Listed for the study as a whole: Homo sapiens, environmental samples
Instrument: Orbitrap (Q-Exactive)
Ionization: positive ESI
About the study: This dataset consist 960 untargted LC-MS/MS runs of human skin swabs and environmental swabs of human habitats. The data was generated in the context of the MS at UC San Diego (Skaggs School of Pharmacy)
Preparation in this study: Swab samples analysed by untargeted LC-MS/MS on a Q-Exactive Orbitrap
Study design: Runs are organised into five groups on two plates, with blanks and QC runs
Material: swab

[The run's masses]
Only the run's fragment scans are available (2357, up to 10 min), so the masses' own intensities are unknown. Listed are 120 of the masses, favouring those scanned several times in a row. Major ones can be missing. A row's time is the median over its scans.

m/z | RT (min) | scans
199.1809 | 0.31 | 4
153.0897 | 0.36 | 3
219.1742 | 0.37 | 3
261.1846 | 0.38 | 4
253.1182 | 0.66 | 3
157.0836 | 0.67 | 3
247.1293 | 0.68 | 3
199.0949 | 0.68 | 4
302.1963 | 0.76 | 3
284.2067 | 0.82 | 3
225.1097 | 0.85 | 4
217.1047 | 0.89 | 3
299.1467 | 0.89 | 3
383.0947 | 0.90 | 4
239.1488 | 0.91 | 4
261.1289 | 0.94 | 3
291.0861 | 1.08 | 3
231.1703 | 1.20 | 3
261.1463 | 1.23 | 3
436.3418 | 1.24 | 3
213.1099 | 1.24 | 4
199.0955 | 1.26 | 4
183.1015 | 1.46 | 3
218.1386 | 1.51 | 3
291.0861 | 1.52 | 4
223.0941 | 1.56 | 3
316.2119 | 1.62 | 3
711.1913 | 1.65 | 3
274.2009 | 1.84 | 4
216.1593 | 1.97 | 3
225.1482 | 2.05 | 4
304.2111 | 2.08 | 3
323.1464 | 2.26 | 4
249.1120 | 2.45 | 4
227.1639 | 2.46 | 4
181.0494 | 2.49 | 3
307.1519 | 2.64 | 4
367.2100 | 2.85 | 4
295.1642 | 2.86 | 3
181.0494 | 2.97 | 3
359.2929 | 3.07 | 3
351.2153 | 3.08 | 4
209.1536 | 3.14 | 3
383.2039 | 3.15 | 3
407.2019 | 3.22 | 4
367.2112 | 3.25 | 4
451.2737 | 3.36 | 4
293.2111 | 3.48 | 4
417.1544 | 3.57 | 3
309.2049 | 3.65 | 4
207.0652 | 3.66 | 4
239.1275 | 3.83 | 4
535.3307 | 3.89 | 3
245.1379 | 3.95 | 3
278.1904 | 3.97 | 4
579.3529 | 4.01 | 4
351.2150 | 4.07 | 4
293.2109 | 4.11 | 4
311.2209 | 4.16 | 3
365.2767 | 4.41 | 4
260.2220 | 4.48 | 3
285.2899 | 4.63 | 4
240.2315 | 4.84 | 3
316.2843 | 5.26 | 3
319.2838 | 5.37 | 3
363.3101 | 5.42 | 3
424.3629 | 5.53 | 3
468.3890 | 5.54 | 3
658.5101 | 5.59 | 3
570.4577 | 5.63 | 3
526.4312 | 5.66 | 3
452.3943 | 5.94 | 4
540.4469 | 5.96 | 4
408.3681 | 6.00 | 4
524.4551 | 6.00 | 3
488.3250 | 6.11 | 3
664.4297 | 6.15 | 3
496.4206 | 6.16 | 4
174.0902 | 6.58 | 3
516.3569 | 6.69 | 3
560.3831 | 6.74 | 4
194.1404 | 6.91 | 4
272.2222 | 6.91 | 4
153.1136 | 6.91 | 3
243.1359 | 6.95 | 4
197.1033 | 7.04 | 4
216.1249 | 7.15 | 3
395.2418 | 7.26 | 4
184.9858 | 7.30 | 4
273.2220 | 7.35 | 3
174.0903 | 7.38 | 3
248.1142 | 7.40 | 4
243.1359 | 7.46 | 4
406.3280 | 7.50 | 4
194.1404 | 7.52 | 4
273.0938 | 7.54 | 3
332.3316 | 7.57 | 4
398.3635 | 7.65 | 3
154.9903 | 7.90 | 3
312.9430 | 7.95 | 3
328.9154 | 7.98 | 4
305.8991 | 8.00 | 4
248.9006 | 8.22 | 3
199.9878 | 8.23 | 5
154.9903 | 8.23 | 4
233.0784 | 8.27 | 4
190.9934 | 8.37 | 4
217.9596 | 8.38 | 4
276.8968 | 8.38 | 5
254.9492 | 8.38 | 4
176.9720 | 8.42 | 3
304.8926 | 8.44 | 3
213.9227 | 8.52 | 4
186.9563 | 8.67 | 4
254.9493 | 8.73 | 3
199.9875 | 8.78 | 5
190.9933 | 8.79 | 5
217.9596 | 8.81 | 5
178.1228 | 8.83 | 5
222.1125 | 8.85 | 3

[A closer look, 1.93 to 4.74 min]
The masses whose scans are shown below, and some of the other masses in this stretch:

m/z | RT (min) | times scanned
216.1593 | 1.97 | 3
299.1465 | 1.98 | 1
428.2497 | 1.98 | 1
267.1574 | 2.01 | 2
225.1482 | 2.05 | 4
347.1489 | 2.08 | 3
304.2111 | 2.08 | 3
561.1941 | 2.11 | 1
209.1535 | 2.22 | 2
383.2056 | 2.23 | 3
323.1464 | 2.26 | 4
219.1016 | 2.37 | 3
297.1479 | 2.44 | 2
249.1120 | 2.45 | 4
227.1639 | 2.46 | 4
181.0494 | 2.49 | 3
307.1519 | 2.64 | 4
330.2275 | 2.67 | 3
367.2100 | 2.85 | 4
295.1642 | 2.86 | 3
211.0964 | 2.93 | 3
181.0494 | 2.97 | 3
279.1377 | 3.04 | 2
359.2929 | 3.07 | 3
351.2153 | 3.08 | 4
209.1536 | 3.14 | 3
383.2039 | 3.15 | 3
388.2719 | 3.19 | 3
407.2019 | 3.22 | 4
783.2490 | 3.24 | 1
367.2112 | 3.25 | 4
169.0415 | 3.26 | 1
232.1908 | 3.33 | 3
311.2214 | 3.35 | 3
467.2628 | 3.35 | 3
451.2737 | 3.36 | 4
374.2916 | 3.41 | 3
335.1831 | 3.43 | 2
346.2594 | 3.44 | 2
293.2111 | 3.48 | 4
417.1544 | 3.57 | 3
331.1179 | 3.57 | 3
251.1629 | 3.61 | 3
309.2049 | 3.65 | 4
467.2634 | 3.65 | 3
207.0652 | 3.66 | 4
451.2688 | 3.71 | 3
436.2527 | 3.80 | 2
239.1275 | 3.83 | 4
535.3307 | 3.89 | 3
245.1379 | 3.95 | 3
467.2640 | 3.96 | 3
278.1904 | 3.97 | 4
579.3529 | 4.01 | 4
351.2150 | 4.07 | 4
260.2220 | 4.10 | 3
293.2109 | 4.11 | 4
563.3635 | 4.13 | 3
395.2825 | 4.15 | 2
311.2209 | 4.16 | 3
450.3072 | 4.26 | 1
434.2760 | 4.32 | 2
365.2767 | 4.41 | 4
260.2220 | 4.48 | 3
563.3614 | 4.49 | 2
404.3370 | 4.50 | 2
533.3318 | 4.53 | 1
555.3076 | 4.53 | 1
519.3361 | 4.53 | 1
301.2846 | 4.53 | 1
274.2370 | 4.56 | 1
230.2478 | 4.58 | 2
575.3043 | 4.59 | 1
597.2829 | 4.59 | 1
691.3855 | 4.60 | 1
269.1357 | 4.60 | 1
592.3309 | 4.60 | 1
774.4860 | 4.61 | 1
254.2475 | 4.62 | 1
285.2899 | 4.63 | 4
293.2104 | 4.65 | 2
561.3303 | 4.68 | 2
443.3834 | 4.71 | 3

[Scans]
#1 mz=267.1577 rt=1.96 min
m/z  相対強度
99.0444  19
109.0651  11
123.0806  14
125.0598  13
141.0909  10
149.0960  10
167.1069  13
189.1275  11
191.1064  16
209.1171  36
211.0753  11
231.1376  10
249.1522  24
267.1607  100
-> C15H23O4+; most likely C15H22O4 as [M+H]+. No structure assigned.
Peak assignments:
- 267.1607 = precursor
- 231.1376 = C15H19O2+ (2 H2O lost)
- 209.1171 = C12H17O3+ (C3H6O lost)
- 191.1064 = C12H15O2+ (C3H8O2 lost)
- 189.1275 = C13H17O+ (C2H6O3 lost)
- 167.1069 = C10H15O2+ (C5H8O2 lost)
- 149.0960 = C10H13O+ (C5H10O3 lost)
- 141.0909 = C8H13O2+ (C7H10O2 lost)
- 125.0598 = C7H9O2+ (C8H14O2 lost)
- 123.0806 = C8H11O+ (C7H12O3 lost)
- 109.0651 = C7H9O+ (C8H14O3 lost)
- 99.0444 = C5H7O2+ (C10H16O2 lost)

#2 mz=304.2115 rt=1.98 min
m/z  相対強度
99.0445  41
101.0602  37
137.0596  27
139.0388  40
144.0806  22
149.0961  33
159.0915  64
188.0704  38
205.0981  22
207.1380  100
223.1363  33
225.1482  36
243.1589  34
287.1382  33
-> Tentative composition C15H30NO5+. This scan alone may not settle the call.
Peak assignments:
- 243.1589 = C13H23O4+ (C2H7NO lost)
- 225.1482 = C13H21O3+
- 207.1380 = C13H19O2+
- 149.0961 = C10H13O+
- 139.0388 = C7H7O3+
- 137.0596 = C8H9O2+
- 101.0602 = C5H9O2+
- 99.0445 = C5H7O2+

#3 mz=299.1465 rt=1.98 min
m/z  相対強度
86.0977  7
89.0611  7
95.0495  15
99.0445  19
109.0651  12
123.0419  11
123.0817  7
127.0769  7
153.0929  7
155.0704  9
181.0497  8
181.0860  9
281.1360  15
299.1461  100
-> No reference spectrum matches. No confident formula. Mass differences fit H2O to 281.1360. By mass alone: 109.0651 C7H9O+, 99.0445 C5H7O2+, 95.0495 C6H7O+.

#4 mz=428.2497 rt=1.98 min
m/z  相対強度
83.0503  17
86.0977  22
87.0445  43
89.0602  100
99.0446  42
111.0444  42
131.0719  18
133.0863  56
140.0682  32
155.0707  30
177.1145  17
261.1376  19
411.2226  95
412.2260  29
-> C18H38NO10+; most likely C18H34O10 as [M+NH4]+. No structure assigned.
Peak assignments:
- 411.2226 = C18H35O10+ (NH3 lost)
- 177.1145 = C11H15NO+•
- 155.0707 = C8H11O3+
- 133.0863 = C6H13O3+
- 111.0444 = C6H7O2+
- 99.0446 = C5H7O2+
- 89.0602 = C4H9O2+
- 87.0445 = C4H7O2+

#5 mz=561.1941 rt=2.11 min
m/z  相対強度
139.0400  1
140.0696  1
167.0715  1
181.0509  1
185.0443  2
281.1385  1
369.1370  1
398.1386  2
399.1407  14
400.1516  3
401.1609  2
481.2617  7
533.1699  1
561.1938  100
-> C26H34NaO12+; most likely C26H34O12 as [M+Na]+. No structure assigned.
Peak assignments:
- 561.1938 = precursor
- 401.1609 = C22H25O7+ (C4H9NaO5 lost)
- 400.1516 = C22H24O7+•
- 399.1407 = C20H24NaO7+ (C6H10O5 lost)
- 369.1370 = C12H26NaO11+ (C14H8O lost)
- 281.1385 = C15H21O5+
- 185.0443 = C8H9O5+
- 139.0400 = C7H7O3+

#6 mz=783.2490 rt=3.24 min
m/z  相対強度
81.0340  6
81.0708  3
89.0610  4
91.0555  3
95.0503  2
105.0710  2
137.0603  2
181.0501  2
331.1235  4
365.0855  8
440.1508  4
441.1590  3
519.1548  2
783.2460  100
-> C37H44NaO17+; most likely C37H44O17 as [M+Na]+. No structure assigned.
Peak assignments:
- 783.2460 = precursor
- 331.1235 = C11H23O11+
- 181.0501 = C9H9O4+
- 137.0603 = C8H9O2+
- 105.0710 = C8H9+
- 81.0708 = C6H9+
- 81.0340 = C5H5O+
Candidates for C37H44O17 [M+Na]+, with the chance of each:
- COc1cc(C(=O)OCC2OC(Oc3c(OC)cc(C4OCC5C(c6cc(OC)c(O)c(OC)c6)OCC45)cc3OC)C(O)C(O)C2O)cc(OC)c1O (in silico), p=18%
- something else, p=82%

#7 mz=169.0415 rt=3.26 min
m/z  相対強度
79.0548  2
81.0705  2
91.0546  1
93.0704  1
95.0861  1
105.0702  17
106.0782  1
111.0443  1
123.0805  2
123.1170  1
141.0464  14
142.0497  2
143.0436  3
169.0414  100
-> C9H10ClO+; most likely C9H9ClO as [M+H]+. No structure assigned.
Peak assignments:
- 169.0414 = precursor
- 141.0464 = C8H10Cl+ (CO lost)
- 105.0702 = C8H9+ (CHClO lost)
- 93.0704 = C7H9+ (C2HClO lost)
- 91.0546 = C7H7+ (C2H3ClO lost)
- 81.0705 = C6H9+ (C3HClO lost)
- 79.0548 = C6H7+ (C3H3ClO lost)

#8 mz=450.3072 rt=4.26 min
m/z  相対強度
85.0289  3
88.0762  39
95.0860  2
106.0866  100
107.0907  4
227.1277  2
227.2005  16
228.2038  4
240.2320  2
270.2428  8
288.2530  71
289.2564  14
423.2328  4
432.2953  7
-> C22H44NO8+; most likely C22H43NO8 as [M+H]+. No structure assigned.
Peak assignments:
- 432.2953 = C22H42NO7+ (H2O lost)
- 288.2530 = C16H34NO3+ (C6H10O5 lost)
- 270.2428 = C16H32NO2+ (C6H12O6 lost)
- 227.2005 = C14H27O2+
- 106.0866 = C4H12NO2+
- 88.0762 = C4H10NO+
Candidates for C22H43NO8 [M+H]+, with the chance of each:
- CCCCCCCCCCCC(=O)N(CCO)CCOC1OC(CO)C(O)C(O)C1O (in silico), p=15%
- something else, p=85%

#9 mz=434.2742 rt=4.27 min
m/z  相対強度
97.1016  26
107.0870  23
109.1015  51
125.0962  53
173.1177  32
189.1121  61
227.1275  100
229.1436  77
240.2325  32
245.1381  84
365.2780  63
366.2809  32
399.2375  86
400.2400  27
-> The ion is C21H40NO8+.
Peak assignments:
- 399.2375 = C21H35O7+ (H2O + NH3 lost)
- 245.1381 = C12H21O5+ (C9H19NO3 lost)
- 240.2325 = C15H30NO+ (C6H10O7 lost)
- 229.1436 = C12H21O4+
- 227.1275 = C12H19O4+
- 189.1121 = C9H17O4+
- 173.1177 = C9H17O3+
- 125.0962 = C8H13O+
- 109.1015 = C8H13+
- 97.1016 = C7H13+

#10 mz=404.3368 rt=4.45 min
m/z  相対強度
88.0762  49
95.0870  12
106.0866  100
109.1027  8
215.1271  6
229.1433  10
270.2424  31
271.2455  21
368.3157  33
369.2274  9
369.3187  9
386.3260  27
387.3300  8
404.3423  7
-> C22H46NO5+; most likely C22H45NO5 as [M+H]+. No structure assigned.
Peak assignments:
- 404.3423 = precursor
- 386.3260 = C22H44NO4+ (H2O lost)
- 368.3157 = C22H42NO3+ (2 H2O lost)
- 270.2424 = C16H32NO2+ (C6H14O3 lost)
- 215.1271 = C11H19O4+
- 106.0866 = C4H12NO2+
- 88.0762 = C4H10NO+
Candidates for C22H45NO5 [M+H]+, with the chance of each:
- CCCCCCCCC(O)C(O)CCCCCCCC(=O)N(CCO)CCO (in silico), p=15%
- something else, p=85%

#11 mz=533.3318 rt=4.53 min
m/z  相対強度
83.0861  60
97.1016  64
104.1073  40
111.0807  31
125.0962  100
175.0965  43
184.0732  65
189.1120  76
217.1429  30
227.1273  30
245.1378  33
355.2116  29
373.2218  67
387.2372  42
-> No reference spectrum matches. No confident formula. By mass alone: 125.0962 C8H13O+, 111.0807 C7H11O+, 104.1073 C5H14NO+, 97.1016 C7H13+, 83.0861 C6H11+. Possible markers: 104.1073 (choline).

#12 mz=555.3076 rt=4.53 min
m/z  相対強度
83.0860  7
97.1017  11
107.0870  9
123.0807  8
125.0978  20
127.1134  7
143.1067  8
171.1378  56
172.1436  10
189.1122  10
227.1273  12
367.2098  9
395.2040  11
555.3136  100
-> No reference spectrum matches. No confident formula. By mass alone: 143.1067 C8H15O2+, 123.0807 C8H11O+, 97.1017 C7H13+, 83.0860 C6H11+.

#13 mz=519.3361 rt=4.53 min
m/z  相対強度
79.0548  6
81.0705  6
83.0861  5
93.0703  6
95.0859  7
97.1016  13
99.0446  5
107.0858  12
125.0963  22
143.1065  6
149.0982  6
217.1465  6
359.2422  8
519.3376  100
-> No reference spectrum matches. No confident formula. By mass alone: 125.0963 C8H13O+, 107.0858 C8H11+, 99.0446 C5H7O2+, 97.1016 C7H13+, 95.0859 C7H11+, 93.0703 C7H9+, 83.0861 C6H11+, 81.0705 C6H9+, 79.0548 C6H7+.

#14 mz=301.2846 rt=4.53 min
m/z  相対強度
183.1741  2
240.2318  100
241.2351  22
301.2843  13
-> [M+H]+ of C17H36N2O2; probably lauramidopropyl dimethylamine oxide, CCCCCCCCCCCC(=O)NCCC[N+](C)(C)[O-] or a near isomer.
Peak assignments:
- 301.2843 = precursor
- 240.2318 = C15H30NO+ (C2H7NO lost)

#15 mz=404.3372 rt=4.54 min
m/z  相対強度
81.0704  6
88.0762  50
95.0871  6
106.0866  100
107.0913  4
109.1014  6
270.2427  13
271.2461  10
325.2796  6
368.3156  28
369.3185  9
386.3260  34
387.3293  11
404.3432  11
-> C22H46NO5+; most likely C22H45NO5 as [M+H]+. No structure assigned.
Peak assignments:
- 386.3260 = C22H44NO4+ (H2O lost)
- 368.3156 = C22H42NO3+ (2 H2O lost)
- 270.2427 = C16H32NO2+ (C6H14O3 lost)
- 109.1014 = C8H13+
- 106.0866 = C4H12NO2+
- 88.0762 = C4H10NO+
- 81.0704 = C6H9+
Candidates for C22H45NO5 [M+H]+, with the chance of each:
- CCCCCCCCC(O)C(O)CCCCCCCC(=O)N(CCO)CCO (in silico), p=15%
- something else, p=85%

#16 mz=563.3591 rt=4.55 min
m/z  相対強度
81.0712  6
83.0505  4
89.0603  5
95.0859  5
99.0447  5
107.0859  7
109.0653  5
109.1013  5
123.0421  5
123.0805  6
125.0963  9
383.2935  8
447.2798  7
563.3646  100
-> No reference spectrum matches. No confident formula. By mass alone: 125.0963 C8H13O+, 123.0805 C8H11O+, 109.1013 C8H13+, 109.0653 C7H9O+, 107.0859 C8H11+, 99.0447 C5H7O2+, 95.0859 C7H11+, 89.0603 C4H9O2+. Possible markers: 89.0603 (polyethylene glycol unit).

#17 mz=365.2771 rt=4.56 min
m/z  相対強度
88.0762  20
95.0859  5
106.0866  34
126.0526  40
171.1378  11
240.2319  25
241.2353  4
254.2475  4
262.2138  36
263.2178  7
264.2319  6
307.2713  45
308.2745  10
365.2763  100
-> Lauramidopropyl betaine, CCCCCCCCCCCC(=O)NCCC[N+](C)(C)CC(=O)[O-] or a close isomer (C19H38N2O3, [M+Na]+). Another ion of the same compound would help confirm this.
Peak assignments:
- 365.2763 = precursor
- 307.2713 = C17H36N2NaO+ (C2H2O2 lost)
- 264.2319 = C17H30NO+
- 262.2138 = C15H29NNaO+ (C4H9NO2 lost)
- 254.2475 = C16H32NO+ (C3H6NNaO2 lost)
- 240.2319 = C15H30NO+ (C4H8NNaO2 lost)
- 171.1378 = C10H19O2+ (C9H19N2NaO lost)
- 126.0526 = C4H9NNaO2+
- 106.0866 = C4H12NO2+
- 95.0859 = C7H11+
- 88.0762 = C4H10NO+

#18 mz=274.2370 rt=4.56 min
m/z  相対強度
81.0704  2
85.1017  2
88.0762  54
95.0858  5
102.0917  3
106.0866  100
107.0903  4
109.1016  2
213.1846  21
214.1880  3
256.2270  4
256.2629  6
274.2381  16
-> [M+H]+ of C15H31NO3; a weak lead is N,N-bis(2-hydroxyethyl)undecanamide, CCCCCCCCCCC(=O)N(CCO)CCO or something close to it. Likely class: Fatty Acyls.
Peak assignments:
- 274.2381 = precursor
- 213.1846 = C13H25O2+ (C2H7NO lost)
- 106.0866 = C4H12NO2+ (C11H20O lost)
- 95.0858 = C7H11+
- 88.0762 = C4H10NO+ (C11H22O2 lost)

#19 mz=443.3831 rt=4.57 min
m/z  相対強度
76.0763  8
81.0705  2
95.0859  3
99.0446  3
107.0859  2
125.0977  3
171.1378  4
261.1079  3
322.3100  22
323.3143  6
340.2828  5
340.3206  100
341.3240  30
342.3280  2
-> Tentative composition C25H51N2O4+.
Peak assignments:
- 340.3206 = C21H42NO2+ (C4H9NO2 lost)
- 322.3100 = C21H40NO+ (C4H11NO3 lost)
- 76.0763 = C3H10NO+
Candidates for C25H50N2O4 [M+H]+, with the chance of each:
- CCCCCCC(O)CCCCCCCCCCC(=O)NCCC[N+](C)(C)CC(=O)[O-] (in silico), p=10%
- CCCCCCCCCCCCCCCC(O)CC(=O)NCCC[N+](C)(C)CC(=O)[O-] (in silico), p=4%
- something else, p=86%

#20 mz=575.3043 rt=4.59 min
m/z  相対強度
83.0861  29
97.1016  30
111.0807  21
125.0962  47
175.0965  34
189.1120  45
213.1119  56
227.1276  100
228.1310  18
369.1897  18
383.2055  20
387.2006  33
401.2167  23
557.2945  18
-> Tentative composition C28H47O12+.
Peak assignments:
- 557.2945 = C28H45O11+ (H2O lost)
- 401.2167 = C20H33O8+ (C8H14O4 lost)
- 387.2006 = C19H31O8+ (C9H16O4 lost)
- 383.2055 = C20H31O7+ (C8H16O5 lost)
- 369.1897 = C19H29O7+
- 227.1276 = C12H19O4+
- 213.1119 = C11H17O4+
- 189.1120 = C9H17O4+
- 175.0965 = C8H15O4+
- 125.0962 = C8H13O+
- 111.0807 = C7H11O+
- 97.1016 = C7H13+
- 83.0861 = C6H11+

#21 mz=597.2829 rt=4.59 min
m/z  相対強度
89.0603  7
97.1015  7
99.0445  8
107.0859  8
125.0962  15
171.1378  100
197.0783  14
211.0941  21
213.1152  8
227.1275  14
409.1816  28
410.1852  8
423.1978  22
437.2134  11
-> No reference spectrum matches. No confident formula. By mass alone: 125.0962 C8H13O+, 107.0859 C8H11+, 99.0445 C5H7O2+, 97.1015 C7H13+, 89.0603 C4H9O2+.

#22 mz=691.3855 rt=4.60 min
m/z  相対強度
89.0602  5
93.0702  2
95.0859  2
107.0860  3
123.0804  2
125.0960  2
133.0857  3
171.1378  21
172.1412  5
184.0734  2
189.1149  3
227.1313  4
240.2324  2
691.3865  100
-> Tentative composition C32H60NaO14+. Another ion of the same compound would help confirm this.
Peak assignments:
- 691.3865 = precursor
- 171.1378 = C10H19O2+
- 133.0857 = C6H13O3+
- 125.0960 = C8H13O+
- 123.0804 = C8H11O+
- 107.0860 = C8H11+
- 95.0859 = C7H11+
- 93.0702 = C7H9+
- 89.0602 = C4H9O2+

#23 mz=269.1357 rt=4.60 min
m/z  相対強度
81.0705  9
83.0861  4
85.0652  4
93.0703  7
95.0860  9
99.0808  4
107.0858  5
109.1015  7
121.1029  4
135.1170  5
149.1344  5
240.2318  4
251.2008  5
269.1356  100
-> Tentative composition C12H22NaO5+.

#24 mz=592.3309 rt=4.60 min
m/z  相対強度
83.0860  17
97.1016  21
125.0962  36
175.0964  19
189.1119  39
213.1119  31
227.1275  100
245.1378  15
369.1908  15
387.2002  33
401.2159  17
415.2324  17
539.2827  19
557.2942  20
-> Tentative composition C28H50NO12+.
Peak assignments:
- 557.2942 = C28H45O11+ (H2O + NH3 lost)
- 415.2324 = C21H35O8+ (C7H15NO4 lost)
- 401.2159 = C20H33O8+ (C8H17NO4 lost)
- 387.2002 = C19H31O8+
- 369.1908 = C19H29O7+
- 245.1378 = C12H21O5+
- 227.1275 = C12H19O4+
- 213.1119 = C11H17O4+
- 189.1119 = C9H17O4+
- 175.0964 = C8H15O4+
- 125.0962 = C8H13O+
- 97.1016 = C7H13+
- 83.0860 = C6H11+

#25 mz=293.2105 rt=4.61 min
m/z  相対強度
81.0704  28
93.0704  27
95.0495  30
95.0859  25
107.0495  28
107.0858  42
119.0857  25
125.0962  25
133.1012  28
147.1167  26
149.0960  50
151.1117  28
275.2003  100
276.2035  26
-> The ion is C18H29O3+.
Peak assignments:
- 275.2003 = C18H27O2+ (H2O lost)
- 151.1117 = C10H15O+ (C8H14O2 lost)
- 149.0960 = C10H13O+ (C8H16O2 lost)
- 147.1167 = C11H15+ (C7H14O3 lost)
- 133.1012 = C10H13+ (C8H16O3 lost)
- 125.0962 = C8H13O+ (C10H16O2 lost)
- 119.0857 = C9H11+ (C9H18O3 lost)
- 107.0858 = C8H11+ (C10H18O3 lost)
- 107.0495 = C7H7O+ (C11H22O2 lost)
- 95.0859 = C7H11+ (C11H18O3 lost)
- 95.0495 = C6H7O+ (C12H22O2 lost)
- 93.0704 = C7H9+
- 81.0704 = C6H9+

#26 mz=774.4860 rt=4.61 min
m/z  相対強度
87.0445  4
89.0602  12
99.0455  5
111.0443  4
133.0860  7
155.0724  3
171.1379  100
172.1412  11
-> [M+NH4]+ of C36H68O16; best candidate, uncertain: CCCCCCCC(=O)OCCOCCOCCOCCOCCOCCOCCOCCOCCOCCOCCOC(=O)CCCCC(=O)O.
Peak assignments:
- 171.1379 = C10H19O2+
- 133.0860 = C6H13O3+
- 89.0602 = C4H9O2+
- 87.0445 = C4H7O2+
Candidates for C36H68O16 [M+NH4]+, with the chance of each:
- CCCCCCCC(=O)OCCOCCOCCOCCOCCOCCOCCOCCOCCOCCOCCOC(=O)CCCCC(=O)O, p=68%
- something else, p=32%

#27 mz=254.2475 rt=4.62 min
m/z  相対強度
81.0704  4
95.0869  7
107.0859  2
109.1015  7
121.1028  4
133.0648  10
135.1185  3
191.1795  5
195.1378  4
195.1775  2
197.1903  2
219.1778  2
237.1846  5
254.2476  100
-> Tentative composition C16H32NO+.

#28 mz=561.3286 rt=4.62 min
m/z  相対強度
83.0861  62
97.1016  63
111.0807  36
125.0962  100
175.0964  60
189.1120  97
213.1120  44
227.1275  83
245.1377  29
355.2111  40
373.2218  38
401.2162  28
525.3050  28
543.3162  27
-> Tentative composition C28H49O11+.
Peak assignments:
- 543.3162 = C28H47O10+ (H2O lost)
- 525.3050 = C28H45O9+ (2 H2O lost)
- 401.2162 = C20H33O8+ (C8H16O3 lost)
- 373.2218 = C19H33O7+ (C9H16O4 lost)
- 355.2111 = C19H31O6+
- 245.1377 = C12H21O5+
- 227.1275 = C12H19O4+
- 213.1120 = C11H17O4+
- 189.1120 = C9H17O4+
- 175.0964 = C8H15O4+
- 125.0962 = C8H13O+
- 111.0807 = C7H11O+
- 97.1016 = C7H13+
- 83.0861 = C6H11+

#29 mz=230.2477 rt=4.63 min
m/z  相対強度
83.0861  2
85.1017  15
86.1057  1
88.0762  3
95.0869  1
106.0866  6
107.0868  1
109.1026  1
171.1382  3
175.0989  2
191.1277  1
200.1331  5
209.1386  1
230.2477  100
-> Tentative composition C14H32NO+.
Peak assignments:
- 230.2477 = precursor
- 88.0762 = C4H10NO+ (C10H22 lost)
- 85.1017 = C6H13+ (C8H19NO lost)
- 83.0861 = C6H11+

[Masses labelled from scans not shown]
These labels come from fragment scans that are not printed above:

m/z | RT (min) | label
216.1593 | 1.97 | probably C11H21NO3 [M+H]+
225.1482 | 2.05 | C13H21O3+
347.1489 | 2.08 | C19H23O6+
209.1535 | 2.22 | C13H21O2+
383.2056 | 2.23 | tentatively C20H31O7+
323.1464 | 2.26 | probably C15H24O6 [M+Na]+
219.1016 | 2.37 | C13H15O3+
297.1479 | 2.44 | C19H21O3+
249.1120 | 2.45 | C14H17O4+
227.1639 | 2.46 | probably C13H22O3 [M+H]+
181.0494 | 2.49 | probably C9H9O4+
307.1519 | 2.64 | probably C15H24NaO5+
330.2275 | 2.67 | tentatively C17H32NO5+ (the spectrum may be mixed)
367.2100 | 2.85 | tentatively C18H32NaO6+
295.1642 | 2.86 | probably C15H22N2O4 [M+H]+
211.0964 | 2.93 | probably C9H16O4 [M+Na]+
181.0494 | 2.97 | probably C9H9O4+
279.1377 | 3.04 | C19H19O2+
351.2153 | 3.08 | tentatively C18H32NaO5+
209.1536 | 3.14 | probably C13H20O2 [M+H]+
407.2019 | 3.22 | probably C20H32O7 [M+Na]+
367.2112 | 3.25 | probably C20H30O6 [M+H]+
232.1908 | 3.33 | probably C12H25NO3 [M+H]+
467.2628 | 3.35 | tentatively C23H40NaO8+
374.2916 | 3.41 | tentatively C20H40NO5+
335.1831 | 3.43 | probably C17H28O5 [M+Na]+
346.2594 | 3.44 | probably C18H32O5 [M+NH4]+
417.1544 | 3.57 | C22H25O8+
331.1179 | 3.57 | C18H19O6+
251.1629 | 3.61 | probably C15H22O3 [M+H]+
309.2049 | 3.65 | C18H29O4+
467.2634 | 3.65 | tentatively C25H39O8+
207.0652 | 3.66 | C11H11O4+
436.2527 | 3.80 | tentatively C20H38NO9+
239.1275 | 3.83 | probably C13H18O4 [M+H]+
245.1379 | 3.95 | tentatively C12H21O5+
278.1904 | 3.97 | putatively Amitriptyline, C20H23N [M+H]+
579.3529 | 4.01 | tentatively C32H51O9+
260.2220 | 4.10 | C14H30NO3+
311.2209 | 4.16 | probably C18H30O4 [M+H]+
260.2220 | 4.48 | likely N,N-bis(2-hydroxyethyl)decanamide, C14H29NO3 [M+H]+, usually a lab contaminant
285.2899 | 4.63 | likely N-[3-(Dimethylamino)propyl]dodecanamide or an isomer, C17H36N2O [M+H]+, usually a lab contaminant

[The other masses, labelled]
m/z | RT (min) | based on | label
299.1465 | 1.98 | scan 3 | unknown
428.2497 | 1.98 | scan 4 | probably C18H34O10 [M+NH4]+, in a PEG-type series, so probably a contaminant
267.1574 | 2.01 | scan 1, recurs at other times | probably C15H22O4 [M+H]+ (perhaps background, or a peak's tail)
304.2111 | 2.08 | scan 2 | tentatively C15H30NO5+
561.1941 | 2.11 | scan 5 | probably C26H34O12 [M+Na]+
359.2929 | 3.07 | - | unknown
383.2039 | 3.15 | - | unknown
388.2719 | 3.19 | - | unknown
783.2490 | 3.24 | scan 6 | probably C37H44O17 [M+Na]+
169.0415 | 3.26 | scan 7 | probably C9H9ClO [M+H]+
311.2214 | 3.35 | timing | probably [M+H-H2O]+ of the molecule that gives 346.2594 (C18H32O5)
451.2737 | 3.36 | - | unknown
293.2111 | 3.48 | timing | probably [M+H-2H2O]+ of the molecule that gives 346.2594 (C18H32O5)
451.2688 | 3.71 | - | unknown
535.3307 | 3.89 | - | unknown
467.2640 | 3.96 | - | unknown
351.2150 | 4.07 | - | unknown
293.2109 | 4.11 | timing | probably [M+H-H2O]+ of the molecule that gives 311.2209 (C18H30O4)
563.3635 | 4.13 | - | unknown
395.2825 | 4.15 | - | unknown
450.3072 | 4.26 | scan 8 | probably C22H43NO8 [M+H]+
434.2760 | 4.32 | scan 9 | C21H40NO8+
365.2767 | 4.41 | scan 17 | likely Lauramidopropyl betaine or an isomer, C19H38N2O3 [M+Na]+, usually a lab contaminant
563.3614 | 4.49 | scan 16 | unknown
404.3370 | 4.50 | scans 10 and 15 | probably C22H45NO5 [M+H]+
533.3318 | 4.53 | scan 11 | unknown
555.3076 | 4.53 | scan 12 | unknown
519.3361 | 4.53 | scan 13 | unknown
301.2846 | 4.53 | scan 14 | likely lauramidopropyl dimethylamine oxide or an isomer, C17H36N2O2 [M+H]+, usually a lab contaminant
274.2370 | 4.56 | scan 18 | tentatively N,N-bis(2-hydroxyethyl)undecanamide or an isomer, C15H31NO3 [M+H]+
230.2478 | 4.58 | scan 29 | tentatively C14H32NO+
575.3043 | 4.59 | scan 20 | tentatively C28H47O12+
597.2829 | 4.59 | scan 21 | unknown
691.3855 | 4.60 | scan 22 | tentatively C32H60NaO14+
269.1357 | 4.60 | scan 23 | tentatively C12H22NaO5+
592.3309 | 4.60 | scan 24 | tentatively C28H50NO12+
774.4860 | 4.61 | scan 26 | tentatively CCCCCCCC(=O)OCCOCCOCCOCCOCCOCCOCCOCCOCCOCCOCCOC(=O)CCCCC(=O)O, C36H68O16 [M+NH4]+, usually a lab contaminant
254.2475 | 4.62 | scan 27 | tentatively C16H32NO+
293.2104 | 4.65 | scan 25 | C18H29O3+
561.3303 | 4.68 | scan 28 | tentatively C28H49O11+
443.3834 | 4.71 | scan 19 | tentatively C25H51N2O4+

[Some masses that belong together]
- At 3.44 min, 3 masses probably come from one molecule, C18H32O5: 346.2594 [M+NH4]+, 311.2214 [M+H-H2O]+ and 293.2111 [M+H-2H2O]+.
- At 4.16 min, 2 masses probably come from one molecule, C18H30O4: 311.2209 [M+H]+ and 293.2109 [M+H-H2O]+.